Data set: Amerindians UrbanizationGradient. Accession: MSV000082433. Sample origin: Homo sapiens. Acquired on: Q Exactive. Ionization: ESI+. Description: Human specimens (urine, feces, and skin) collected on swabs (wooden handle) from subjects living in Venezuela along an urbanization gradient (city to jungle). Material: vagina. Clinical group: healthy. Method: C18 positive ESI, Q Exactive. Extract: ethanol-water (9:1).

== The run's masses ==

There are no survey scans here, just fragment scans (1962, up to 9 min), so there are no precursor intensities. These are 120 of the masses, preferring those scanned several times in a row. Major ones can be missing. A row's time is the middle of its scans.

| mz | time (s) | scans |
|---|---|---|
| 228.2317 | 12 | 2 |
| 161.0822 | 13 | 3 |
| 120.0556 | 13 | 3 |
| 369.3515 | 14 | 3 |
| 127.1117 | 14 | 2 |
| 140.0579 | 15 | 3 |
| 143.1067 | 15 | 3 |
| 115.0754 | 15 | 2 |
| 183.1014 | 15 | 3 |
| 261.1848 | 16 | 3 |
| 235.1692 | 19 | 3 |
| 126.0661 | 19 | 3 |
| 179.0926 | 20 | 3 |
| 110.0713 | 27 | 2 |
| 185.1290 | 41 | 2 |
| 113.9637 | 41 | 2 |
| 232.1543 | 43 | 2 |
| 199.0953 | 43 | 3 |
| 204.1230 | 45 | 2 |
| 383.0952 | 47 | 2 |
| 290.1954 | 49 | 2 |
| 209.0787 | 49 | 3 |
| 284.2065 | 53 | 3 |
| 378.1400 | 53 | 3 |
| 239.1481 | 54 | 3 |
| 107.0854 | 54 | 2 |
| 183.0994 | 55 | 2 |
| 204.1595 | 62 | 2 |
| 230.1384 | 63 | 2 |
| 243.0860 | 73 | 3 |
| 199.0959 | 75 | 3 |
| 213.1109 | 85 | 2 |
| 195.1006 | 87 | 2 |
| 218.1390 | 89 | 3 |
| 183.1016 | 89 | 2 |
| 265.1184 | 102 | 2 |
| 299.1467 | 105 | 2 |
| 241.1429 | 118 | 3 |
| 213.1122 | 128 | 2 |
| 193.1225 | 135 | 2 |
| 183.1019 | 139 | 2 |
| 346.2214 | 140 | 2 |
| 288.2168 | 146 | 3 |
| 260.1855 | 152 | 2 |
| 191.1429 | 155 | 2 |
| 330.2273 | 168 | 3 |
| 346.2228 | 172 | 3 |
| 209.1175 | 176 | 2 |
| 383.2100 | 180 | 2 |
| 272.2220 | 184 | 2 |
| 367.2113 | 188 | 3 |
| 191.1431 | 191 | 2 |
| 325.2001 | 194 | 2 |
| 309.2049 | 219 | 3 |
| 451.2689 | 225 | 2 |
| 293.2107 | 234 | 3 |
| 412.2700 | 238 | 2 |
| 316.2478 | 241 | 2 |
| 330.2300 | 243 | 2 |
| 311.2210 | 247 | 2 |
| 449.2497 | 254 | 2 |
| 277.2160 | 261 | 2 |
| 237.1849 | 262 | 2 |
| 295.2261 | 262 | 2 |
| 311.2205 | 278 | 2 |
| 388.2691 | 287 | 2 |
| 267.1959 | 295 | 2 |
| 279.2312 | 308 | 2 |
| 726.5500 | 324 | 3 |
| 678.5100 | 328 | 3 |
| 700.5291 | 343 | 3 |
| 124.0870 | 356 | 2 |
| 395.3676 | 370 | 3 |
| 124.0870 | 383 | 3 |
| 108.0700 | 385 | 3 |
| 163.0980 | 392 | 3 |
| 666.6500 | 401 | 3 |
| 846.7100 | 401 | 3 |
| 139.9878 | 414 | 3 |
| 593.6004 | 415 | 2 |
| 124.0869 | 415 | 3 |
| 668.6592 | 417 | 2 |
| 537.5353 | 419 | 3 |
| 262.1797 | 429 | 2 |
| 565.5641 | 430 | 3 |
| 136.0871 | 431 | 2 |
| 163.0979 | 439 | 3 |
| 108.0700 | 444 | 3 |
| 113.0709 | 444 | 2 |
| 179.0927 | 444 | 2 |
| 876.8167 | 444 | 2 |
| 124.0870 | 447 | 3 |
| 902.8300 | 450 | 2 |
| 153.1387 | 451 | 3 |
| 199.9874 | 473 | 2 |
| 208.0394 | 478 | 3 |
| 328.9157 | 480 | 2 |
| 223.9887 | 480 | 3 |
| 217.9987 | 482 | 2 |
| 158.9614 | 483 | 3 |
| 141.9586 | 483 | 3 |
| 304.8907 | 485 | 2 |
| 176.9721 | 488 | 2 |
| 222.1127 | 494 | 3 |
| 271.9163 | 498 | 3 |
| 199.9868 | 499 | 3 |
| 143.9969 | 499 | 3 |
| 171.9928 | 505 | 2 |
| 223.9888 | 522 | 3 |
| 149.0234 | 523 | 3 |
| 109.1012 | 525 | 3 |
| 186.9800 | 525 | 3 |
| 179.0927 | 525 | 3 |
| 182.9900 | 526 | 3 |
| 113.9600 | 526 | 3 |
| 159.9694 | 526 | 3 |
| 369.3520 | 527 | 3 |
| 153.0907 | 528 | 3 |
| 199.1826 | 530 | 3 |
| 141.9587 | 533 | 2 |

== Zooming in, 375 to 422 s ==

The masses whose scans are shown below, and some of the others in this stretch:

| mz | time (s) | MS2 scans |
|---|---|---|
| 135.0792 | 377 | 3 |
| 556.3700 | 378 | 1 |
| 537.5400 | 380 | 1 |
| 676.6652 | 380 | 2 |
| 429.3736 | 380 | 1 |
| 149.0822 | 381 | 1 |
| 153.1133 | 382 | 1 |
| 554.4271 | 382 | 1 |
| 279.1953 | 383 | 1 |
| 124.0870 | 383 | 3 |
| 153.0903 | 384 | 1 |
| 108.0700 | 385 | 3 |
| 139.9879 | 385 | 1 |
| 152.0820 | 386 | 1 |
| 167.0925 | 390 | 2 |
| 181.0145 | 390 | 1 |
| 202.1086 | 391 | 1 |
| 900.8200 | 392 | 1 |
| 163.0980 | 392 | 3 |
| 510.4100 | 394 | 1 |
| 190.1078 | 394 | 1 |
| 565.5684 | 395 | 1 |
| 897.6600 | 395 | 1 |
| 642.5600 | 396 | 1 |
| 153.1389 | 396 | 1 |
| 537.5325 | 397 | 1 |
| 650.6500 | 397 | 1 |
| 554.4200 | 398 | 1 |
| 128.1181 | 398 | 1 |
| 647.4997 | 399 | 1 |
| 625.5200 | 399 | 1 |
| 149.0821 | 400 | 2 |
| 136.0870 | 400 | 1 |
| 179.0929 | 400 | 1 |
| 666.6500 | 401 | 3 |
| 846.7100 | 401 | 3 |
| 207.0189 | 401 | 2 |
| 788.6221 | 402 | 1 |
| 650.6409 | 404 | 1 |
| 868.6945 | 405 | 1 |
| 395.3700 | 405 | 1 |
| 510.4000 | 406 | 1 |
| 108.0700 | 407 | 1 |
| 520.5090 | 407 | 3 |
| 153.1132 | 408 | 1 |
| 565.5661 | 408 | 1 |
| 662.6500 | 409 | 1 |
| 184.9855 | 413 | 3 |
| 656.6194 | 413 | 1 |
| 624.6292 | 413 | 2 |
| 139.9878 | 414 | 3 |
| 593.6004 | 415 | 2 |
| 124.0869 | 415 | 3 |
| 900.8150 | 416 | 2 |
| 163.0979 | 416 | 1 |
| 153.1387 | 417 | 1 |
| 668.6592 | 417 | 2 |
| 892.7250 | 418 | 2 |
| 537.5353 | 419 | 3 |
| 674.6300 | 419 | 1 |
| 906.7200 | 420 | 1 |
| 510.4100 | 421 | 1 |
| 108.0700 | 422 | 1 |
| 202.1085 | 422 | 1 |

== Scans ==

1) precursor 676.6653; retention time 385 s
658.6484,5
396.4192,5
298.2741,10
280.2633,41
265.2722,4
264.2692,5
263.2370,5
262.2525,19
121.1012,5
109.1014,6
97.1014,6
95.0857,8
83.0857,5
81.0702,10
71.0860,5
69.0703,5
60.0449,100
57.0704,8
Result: Small ions: 109.1014 C8H13+, 97.1014 C7H13+, 95.0857 C7H11+, 83.0857 C6H11+, 81.0702 C6H9+, 71.0860 C5H11+, 60.0449 C2H6NO+, 57.0704 C4H9+.

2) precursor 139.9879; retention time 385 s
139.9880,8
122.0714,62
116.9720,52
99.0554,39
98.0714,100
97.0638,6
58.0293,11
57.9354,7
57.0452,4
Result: No annotation.

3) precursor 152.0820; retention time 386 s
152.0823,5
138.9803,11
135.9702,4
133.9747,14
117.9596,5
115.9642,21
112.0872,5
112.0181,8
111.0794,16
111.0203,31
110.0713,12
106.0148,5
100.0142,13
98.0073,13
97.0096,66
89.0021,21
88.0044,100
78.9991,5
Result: Tentative composition C7H10N3O+. The call may need more than this one scan. Much of the strong signal is not assigned to this ion.

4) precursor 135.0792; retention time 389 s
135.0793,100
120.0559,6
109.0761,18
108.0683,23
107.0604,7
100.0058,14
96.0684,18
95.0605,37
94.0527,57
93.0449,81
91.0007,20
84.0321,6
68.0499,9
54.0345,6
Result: Losses from the precursor: HCN to 108.0683. Small ions: 107.0604 C6H7N2+, 95.0605 C5H7N2+, 93.0449 C5H5N2+, 68.0499 C4H6N+.

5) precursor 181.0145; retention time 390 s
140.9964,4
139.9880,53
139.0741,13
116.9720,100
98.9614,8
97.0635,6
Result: Reads as inorganic or metal-containing ion.

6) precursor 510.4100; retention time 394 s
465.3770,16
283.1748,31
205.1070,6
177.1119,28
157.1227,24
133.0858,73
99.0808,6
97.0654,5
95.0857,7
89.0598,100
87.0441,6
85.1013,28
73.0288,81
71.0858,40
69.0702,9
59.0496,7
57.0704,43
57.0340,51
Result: Small ions: 157.1227 C9H17O2+, 99.0808 C6H11O+, 95.0857 C7H11+, 89.0598 C4H9O2+, 87.0441 C4H7O2+, 85.1013 C6H13+, 73.0288 C3H5O2+, 71.0858 C5H11+, 69.0702 C5H9+, 59.0496 C3H7O+, 57.0704 C4H9+, 57.0340 C3H5O+.

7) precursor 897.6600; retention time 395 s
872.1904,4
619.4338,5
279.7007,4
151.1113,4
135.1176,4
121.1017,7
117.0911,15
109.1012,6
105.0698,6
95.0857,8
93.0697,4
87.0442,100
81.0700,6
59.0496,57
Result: Small ions: 117.0911 C6H13O2+, 109.1012 C8H13+, 105.0698 C8H9+, 95.0857 C7H11+, 87.0442 C4H7O2+, 81.0700 C6H9+, 59.0496 C3H7O+.

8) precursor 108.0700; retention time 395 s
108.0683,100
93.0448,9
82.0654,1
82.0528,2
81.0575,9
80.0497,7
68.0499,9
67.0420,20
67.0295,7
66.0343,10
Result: Small ions: 93.0448 C5H5N2+, 80.0497 C5H6N+, 68.0499 C4H6N+, 67.0295 C3H3N2+, 66.0343 C4H4N+.

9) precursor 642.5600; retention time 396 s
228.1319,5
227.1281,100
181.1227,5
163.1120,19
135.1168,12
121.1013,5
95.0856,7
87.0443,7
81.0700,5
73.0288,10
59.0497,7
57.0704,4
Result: Small ions: 163.1120 C11H15O+, 135.1168 C10H15+, 95.0856 C7H11+, 87.0443 C4H7O2+, 73.0288 C3H5O2+, 59.0497 C3H7O+.

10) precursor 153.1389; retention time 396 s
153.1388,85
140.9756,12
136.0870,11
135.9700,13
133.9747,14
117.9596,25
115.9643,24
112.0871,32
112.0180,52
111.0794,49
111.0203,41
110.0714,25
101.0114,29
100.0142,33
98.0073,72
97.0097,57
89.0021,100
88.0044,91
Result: Tentative composition C9H17N2+. Another ion of the same compound would help confirm this. Much of the strong signal is not assigned to this ion.

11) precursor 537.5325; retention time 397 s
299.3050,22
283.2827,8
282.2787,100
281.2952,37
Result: [M+H]+ of C34H68N2O2; probably N-[2-(hexadecanoylamino)ethyl]hexadecanamide, CCCCCCCCCCCCCCCC(=O)NCCNC(=O)CCCCCCCCCCCCCCC or a near isomer. Likely class: Fatty Acyls.
Fragment ions: 281.2952 = C18H37N2+ | 282.2787 = C18H36NO+ | 299.3050 = C18H39N2O+

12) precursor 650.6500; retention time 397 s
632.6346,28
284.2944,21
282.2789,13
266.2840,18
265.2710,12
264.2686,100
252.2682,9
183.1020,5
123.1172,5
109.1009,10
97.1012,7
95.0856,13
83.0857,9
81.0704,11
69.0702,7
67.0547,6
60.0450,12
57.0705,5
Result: Small ions: 123.1172 C9H15+, 109.1009 C8H13+, 97.1012 C7H13+, 95.0856 C7H11+, 83.0857 C6H11+, 81.0704 C6H9+, 69.0702 C5H9+, 67.0547 C5H7+, 60.0450 C2H6NO+, 57.0705 C4H9+.

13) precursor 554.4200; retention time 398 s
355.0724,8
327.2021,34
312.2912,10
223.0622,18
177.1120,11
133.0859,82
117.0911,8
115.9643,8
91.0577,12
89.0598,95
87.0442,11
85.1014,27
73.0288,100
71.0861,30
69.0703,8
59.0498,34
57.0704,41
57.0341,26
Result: Small ions: 117.0911 C6H13O2+, 89.0598 C4H9O2+, 87.0442 C4H7O2+, 85.1014 C6H13+, 73.0288 C3H5O2+, 71.0861 C5H11+, 69.0703 C5H9+, 59.0498 C3H7O+, 57.0704 C4H9+, 57.0341 C3H5O+.

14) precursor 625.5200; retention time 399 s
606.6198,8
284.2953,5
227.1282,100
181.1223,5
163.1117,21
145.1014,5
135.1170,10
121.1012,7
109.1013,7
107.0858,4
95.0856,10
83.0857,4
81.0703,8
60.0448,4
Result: Tentative composition C39H70NaO4+. Another ion of the same compound would help confirm this.
Fragment ions: 81.0703 = C6H9+ | 83.0857 = C6H11+ | 95.0856 = C7H11+ | 107.0858 = C8H11+ | 109.1013 = C8H13+ | 135.1170 = C10H15+ | 145.1014 = C11H13+ | 163.1117 = C11H15O+ | 181.1223 = C11H17O2+ | 227.1282 = C12H19O4+

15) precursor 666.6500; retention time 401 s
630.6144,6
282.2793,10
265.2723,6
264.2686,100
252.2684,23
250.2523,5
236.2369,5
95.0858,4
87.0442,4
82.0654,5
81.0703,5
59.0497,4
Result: Small ions: 82.0654 C5H8N+, 81.0703 C6H9+.

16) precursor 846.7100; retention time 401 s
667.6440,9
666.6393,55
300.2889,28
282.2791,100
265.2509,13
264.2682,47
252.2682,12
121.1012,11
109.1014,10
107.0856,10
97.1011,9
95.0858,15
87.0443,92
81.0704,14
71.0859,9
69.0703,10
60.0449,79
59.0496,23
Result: Small ions: 109.1014 C8H13+, 107.0856 C8H11+, 97.1011 C7H13+, 95.0858 C7H11+, 87.0443 C4H7O2+, 81.0704 C6H9+, 71.0859 C5H11+, 69.0703 C5H9+, 60.0449 C2H6NO+, 59.0496 C3H7O+.

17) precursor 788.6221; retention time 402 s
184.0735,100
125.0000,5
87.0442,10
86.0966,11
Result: Small ions: 87.0442 C4H7O2+, 86.0966 C5H12N+.

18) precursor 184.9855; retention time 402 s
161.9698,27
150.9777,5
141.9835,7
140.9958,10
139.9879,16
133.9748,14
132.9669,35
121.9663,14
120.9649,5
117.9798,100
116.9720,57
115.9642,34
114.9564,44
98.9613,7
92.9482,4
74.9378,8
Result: Reads as inorganic or metal-containing ion.

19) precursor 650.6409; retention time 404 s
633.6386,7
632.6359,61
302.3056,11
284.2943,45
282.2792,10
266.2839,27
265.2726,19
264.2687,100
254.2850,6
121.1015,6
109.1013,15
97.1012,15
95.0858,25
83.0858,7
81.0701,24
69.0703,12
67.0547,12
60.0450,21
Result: Fragments are those of a ceramide. Mass fits Cer 18:1;O2/24:0, C42H83NO3, as [M+H]+. Double-bond positions are not determined.
Fragment ions: 60.0450 = C2H6NO+ | 67.0547 = C5H7+ | 69.0703 = C5H9+ | 81.0701 = C6H9+ | 83.0858 = C6H11+ | 95.0858 = C7H11+ | 97.1012 = C7H13+ | 109.1013 = C8H13+ | 254.2850 = C17H36N+ | 264.2687 = C18H34N+ | 266.2839 = C18H36N+ | 282.2792 = C18H36NO+ | 284.2943 = C18H38NO+ | 302.3056 = C18H40NO2+ | 632.6359 = C42H82NO2+ (loss of H2O)

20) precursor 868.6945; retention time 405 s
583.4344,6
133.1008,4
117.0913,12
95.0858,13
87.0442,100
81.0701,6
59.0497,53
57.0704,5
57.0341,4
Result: Small ions: 117.0913 C6H13O2+, 95.0858 C7H11+, 87.0442 C4H7O2+, 81.0701 C6H9+, 59.0497 C3H7O+.

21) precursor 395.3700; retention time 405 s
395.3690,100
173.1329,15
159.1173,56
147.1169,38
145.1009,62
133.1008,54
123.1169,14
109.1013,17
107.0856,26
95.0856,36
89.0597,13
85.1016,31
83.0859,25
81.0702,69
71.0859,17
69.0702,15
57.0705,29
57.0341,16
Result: Likely formula C29H50O2 ([M+H-2H2O]+, ion C29H47+). Likely class: Steroids and steroid derivatives.
Fragment ions: 57.0705 = C4H9+ | 69.0702 = C5H9+ | 71.0859 = C5H11+ | 81.0702 = C6H9+ | 83.0859 = C6H11+ | 85.1016 = C6H13+ | 95.0856 = C7H11+ | 107.0856 = C8H11+ | 109.1013 = C8H13+ | 123.1169 = C9H15+ | 133.1008 = C10H13+ | 145.1009 = C11H13+ | 147.1169 = C11H15+ | 159.1173 = C12H15+ | 173.1329 = C13H17+ | 395.3690 = precursor

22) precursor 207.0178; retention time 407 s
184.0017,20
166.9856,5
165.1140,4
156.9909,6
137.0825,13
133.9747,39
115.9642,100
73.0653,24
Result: Reads as inorganic or metal-containing ion.

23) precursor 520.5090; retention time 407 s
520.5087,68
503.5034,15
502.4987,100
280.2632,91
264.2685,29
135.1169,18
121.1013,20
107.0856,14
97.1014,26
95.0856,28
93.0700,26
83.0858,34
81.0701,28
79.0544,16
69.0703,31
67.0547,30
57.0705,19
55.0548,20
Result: Likely formula C34H67NO3 ([M+H-H2O]+, ion C34H66NO2+).
Fragment ions: 55.0548 = C4H7+ | 57.0705 = C4H9+ | 67.0547 = C5H7+ | 69.0703 = C5H9+ | 79.0544 = C6H7+ | 81.0701 = C6H9+ | 83.0858 = C6H11+ | 93.0700 = C7H9+ | 95.0856 = C7H11+ | 97.1014 = C7H13+ | 107.0856 = C8H11+ | 135.1169 = C10H15+ | 264.2685 = C18H34N+ | 280.2632 = C18H34NO+ | 502.4987 = C34H64NO+ (loss of H2O) | 520.5087 = precursor

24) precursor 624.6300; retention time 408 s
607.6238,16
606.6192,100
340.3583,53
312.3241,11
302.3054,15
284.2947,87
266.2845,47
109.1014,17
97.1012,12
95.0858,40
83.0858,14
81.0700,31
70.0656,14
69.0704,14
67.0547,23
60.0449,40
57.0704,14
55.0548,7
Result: C40H81NO3, [M+H]+: Cer 40:0;O2 or an isomer (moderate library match). Sum composition; the individual chains are not resolved. (ceramide).
Fragment ions: 95.0858 = C7H11+ | 97.1012 = C7H13+ | 109.1014 = C8H13+ | 266.2845 = C18H36N+ | 284.2947 = C18H38NO+ | 302.3054 = C18H40NO2+ | 340.3583 = C22H46NO+ | 606.6192 = C40H80NO2+ (loss of H2O)

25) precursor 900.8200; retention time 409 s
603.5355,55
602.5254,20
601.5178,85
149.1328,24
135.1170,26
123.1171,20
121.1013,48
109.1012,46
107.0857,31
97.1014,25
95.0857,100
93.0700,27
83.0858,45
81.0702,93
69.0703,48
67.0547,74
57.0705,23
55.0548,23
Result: Small ions: 149.1328 C11H17+, 135.1170 C10H15+, 123.1171 C9H15+, 109.1012 C8H13+, 107.0857 C8H11+, 97.1014 C7H13+, 95.0857 C7H11+, 93.0700 C7H9+, 83.0858 C6H11+, 81.0702 C6H9+, 69.0703 C5H9+, 67.0547 C5H7+, 57.0705 C4H9+, 55.0548 C4H7+.

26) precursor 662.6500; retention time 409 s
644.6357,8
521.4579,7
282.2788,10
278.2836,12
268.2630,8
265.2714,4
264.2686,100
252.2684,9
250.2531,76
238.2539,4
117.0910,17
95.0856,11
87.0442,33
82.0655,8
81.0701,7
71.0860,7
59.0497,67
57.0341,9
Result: Small ions: 95.0856 C7H11+, 87.0442 C4H7O2+, 82.0655 C5H8N+, 81.0701 C6H9+, 71.0860 C5H11+, 59.0497 C3H7O+, 57.0341 C3H5O+.

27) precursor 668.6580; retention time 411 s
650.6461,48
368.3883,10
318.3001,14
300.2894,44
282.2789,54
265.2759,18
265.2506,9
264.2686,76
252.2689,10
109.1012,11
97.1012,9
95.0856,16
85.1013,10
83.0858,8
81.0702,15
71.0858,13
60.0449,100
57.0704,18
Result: Probably Cer 42:0;O3, C42H85NO4, as [M+H]+.
Fragment ions: 57.0704 = C4H9+ | 60.0449 = C2H6NO+ | 71.0858 = C5H11+ | 81.0702 = C6H9+ | 83.0858 = C6H11+ | 85.1013 = C6H13+ | 95.0856 = C7H11+ | 97.1012 = C7H13+ | 109.1012 = C8H13+ | 252.2689 = C17H34N+ | 264.2686 = C18H34N+ | 282.2789 = C18H36NO+ | 300.2894 = C18H38NO2+ | 318.3001 = C18H40NO3+ | 368.3883 = C24H50NO+ | 650.6461 = C42H84NO3+ (loss of H2O)

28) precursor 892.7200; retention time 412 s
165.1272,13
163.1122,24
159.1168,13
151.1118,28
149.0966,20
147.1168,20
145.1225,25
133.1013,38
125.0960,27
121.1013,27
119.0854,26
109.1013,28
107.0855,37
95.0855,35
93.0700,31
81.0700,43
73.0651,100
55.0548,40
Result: Small ions: 163.1122 C11H15O+, 159.1168 C12H15+, 149.0966 C10H13O+, 147.1168 C11H15+, 145.1225 C8H17O2+, 133.1013 C10H13+, 119.0854 C9H11+, 109.1013 C8H13+, 107.0855 C8H11+, 95.0855 C7H11+, 93.0700 C7H9+, 81.0700 C6H9+, 73.0651 C4H9O+, 55.0548 C4H7+.

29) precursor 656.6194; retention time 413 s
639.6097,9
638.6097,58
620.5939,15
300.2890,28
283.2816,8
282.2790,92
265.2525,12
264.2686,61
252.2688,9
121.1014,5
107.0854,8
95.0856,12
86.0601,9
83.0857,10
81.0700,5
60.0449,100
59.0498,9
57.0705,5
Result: Likely formula C40H81NO5 ([M+H]+, ion C40H82NO5+). Likely class: Sphingolipids.
Fragment ions: 57.0705 = C4H9+ | 59.0498 = C3H7O+ | 60.0449 = C2H6NO+ | 81.0700 = C6H9+ | 83.0857 = C6H11+ | 86.0601 = C4H8NO+ | 95.0856 = C7H11+ | 107.0854 = C8H11+ | 252.2688 = C17H34N+ | 264.2686 = C18H34N+ | 265.2525 = C18H33O+ | 282.2790 = C18H36NO+ | 300.2890 = C18H38NO2+ | 638.6097 = C40H80NO4+ (loss of H2O)

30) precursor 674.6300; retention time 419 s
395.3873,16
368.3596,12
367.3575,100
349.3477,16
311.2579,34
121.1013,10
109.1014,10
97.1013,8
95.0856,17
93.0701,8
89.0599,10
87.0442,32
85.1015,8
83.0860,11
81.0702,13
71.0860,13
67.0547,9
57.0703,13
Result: Ranked ion formulas (unconfirmed): C40H84NO6+ 0.62. If right, neutral C40H80O6, [M+NH4]+. Under C40H84NO6+: peaks explained: 367.3575 C24H47O2+, 349.3477 C24H45O+, 311.2579 C19H35O3+, 109.1014 C8H13+, 97.1013 C7H13+, 95.0856 C7H11+, 93.0701 C7H9+, 87.0442 C4H7O2+, 85.1015 C6H13+, 83.0860 C6H11+, 81.0702 C6H9+, 71.0860 C5H11+, 67.0547 C5H7+, 57.0703 C4H9+.

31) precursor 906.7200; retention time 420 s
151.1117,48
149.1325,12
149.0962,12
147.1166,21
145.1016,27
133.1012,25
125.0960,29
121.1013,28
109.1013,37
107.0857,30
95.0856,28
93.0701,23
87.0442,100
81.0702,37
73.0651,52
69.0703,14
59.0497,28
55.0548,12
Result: Small ions: 149.1325 C11H17+, 149.0962 C10H13O+, 147.1166 C11H15+, 145.1016 C11H13+, 133.1012 C10H13+, 109.1013 C8H13+, 107.0857 C8H11+, 95.0856 C7H11+, 93.0701 C7H9+, 87.0442 C4H7O2+, 81.0702 C6H9+, 73.0651 C4H9O+, 69.0703 C5H9+, 59.0497 C3H7O+, 55.0548 C4H7+.

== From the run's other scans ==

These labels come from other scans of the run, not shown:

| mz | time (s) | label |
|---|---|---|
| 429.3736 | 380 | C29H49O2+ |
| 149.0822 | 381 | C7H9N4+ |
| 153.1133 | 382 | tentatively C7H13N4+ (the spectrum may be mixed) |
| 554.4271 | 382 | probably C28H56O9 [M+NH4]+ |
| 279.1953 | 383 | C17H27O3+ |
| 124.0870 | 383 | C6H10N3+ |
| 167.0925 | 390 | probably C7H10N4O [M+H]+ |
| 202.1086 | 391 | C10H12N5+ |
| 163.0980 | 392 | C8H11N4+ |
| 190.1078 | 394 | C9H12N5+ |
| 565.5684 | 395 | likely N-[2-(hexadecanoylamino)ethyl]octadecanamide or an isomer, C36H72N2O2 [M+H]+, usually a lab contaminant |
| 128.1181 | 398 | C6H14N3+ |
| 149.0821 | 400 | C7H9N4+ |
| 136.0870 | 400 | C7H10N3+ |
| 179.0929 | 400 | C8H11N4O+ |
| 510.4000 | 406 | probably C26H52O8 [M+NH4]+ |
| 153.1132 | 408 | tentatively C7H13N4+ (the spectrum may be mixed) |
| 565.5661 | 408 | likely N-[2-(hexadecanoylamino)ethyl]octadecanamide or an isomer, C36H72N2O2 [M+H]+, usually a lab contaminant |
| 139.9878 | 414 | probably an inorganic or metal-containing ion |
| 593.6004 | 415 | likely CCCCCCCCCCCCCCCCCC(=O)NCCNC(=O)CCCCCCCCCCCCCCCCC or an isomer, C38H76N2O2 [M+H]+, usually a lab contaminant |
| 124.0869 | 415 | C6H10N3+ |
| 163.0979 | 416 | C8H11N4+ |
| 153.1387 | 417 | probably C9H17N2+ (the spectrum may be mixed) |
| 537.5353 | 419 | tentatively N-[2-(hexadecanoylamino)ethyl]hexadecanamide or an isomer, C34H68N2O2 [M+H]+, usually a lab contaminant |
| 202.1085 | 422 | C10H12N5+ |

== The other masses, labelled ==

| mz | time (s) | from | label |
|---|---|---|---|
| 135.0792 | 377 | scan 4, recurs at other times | not assigned (perhaps background, or a peak's tail) |
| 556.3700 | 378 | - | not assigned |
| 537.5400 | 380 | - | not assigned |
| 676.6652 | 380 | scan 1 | not assigned |
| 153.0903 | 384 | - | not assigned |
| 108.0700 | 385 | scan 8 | not assigned |
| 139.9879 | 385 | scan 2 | not assigned |
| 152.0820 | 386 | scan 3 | tentatively C7H10N3O+ (the spectrum may be mixed) |
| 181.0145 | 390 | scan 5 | probably an inorganic or metal-containing ion |
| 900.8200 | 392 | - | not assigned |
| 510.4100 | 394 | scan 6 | not assigned |
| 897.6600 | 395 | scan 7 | not assigned |
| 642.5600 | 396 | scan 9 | not assigned |
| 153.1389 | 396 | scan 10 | tentatively C9H17N2+ (the spectrum may be mixed) |
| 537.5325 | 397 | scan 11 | likely N-[2-(hexadecanoylamino)ethyl]hexadecanamide or an isomer, C34H68N2O2 [M+H]+, usually a lab contaminant |
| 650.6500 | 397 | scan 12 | not assigned |
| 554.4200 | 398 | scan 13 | not assigned |
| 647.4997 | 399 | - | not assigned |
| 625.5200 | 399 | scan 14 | tentatively C39H70NaO4+ |
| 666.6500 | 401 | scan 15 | not assigned |
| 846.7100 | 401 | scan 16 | not assigned |
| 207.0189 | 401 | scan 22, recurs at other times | probably an inorganic or metal-containing ion (perhaps background, or a peak's tail) |
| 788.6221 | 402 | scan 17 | not assigned |
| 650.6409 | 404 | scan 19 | Cer 18:1;O2/24:0, C42H83NO3 [M+H]+ |
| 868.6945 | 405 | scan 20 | not assigned |
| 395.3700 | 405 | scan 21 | probably C29H50O2 [M+H-2H2O]+ |
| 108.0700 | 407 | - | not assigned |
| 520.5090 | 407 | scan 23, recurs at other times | probably C34H67NO3 [M+H-H2O]+ (perhaps background, or a peak's tail) |
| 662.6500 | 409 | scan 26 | not assigned |
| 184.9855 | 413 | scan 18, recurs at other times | probably an inorganic or metal-containing ion (perhaps background, or a peak's tail) |
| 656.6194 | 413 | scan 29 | probably C40H81NO5 [M+H]+ |
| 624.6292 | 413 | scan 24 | tentatively Cer 40:0;O2 or an isomer, C40H81NO3 [M+H]+ |
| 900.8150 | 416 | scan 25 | not assigned |
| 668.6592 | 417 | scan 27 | likely Cer 42:0;O3, C42H85NO4 [M+H]+ |
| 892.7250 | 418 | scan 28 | not assigned |
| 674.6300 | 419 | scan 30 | not assigned |
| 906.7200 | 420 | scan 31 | not assigned |
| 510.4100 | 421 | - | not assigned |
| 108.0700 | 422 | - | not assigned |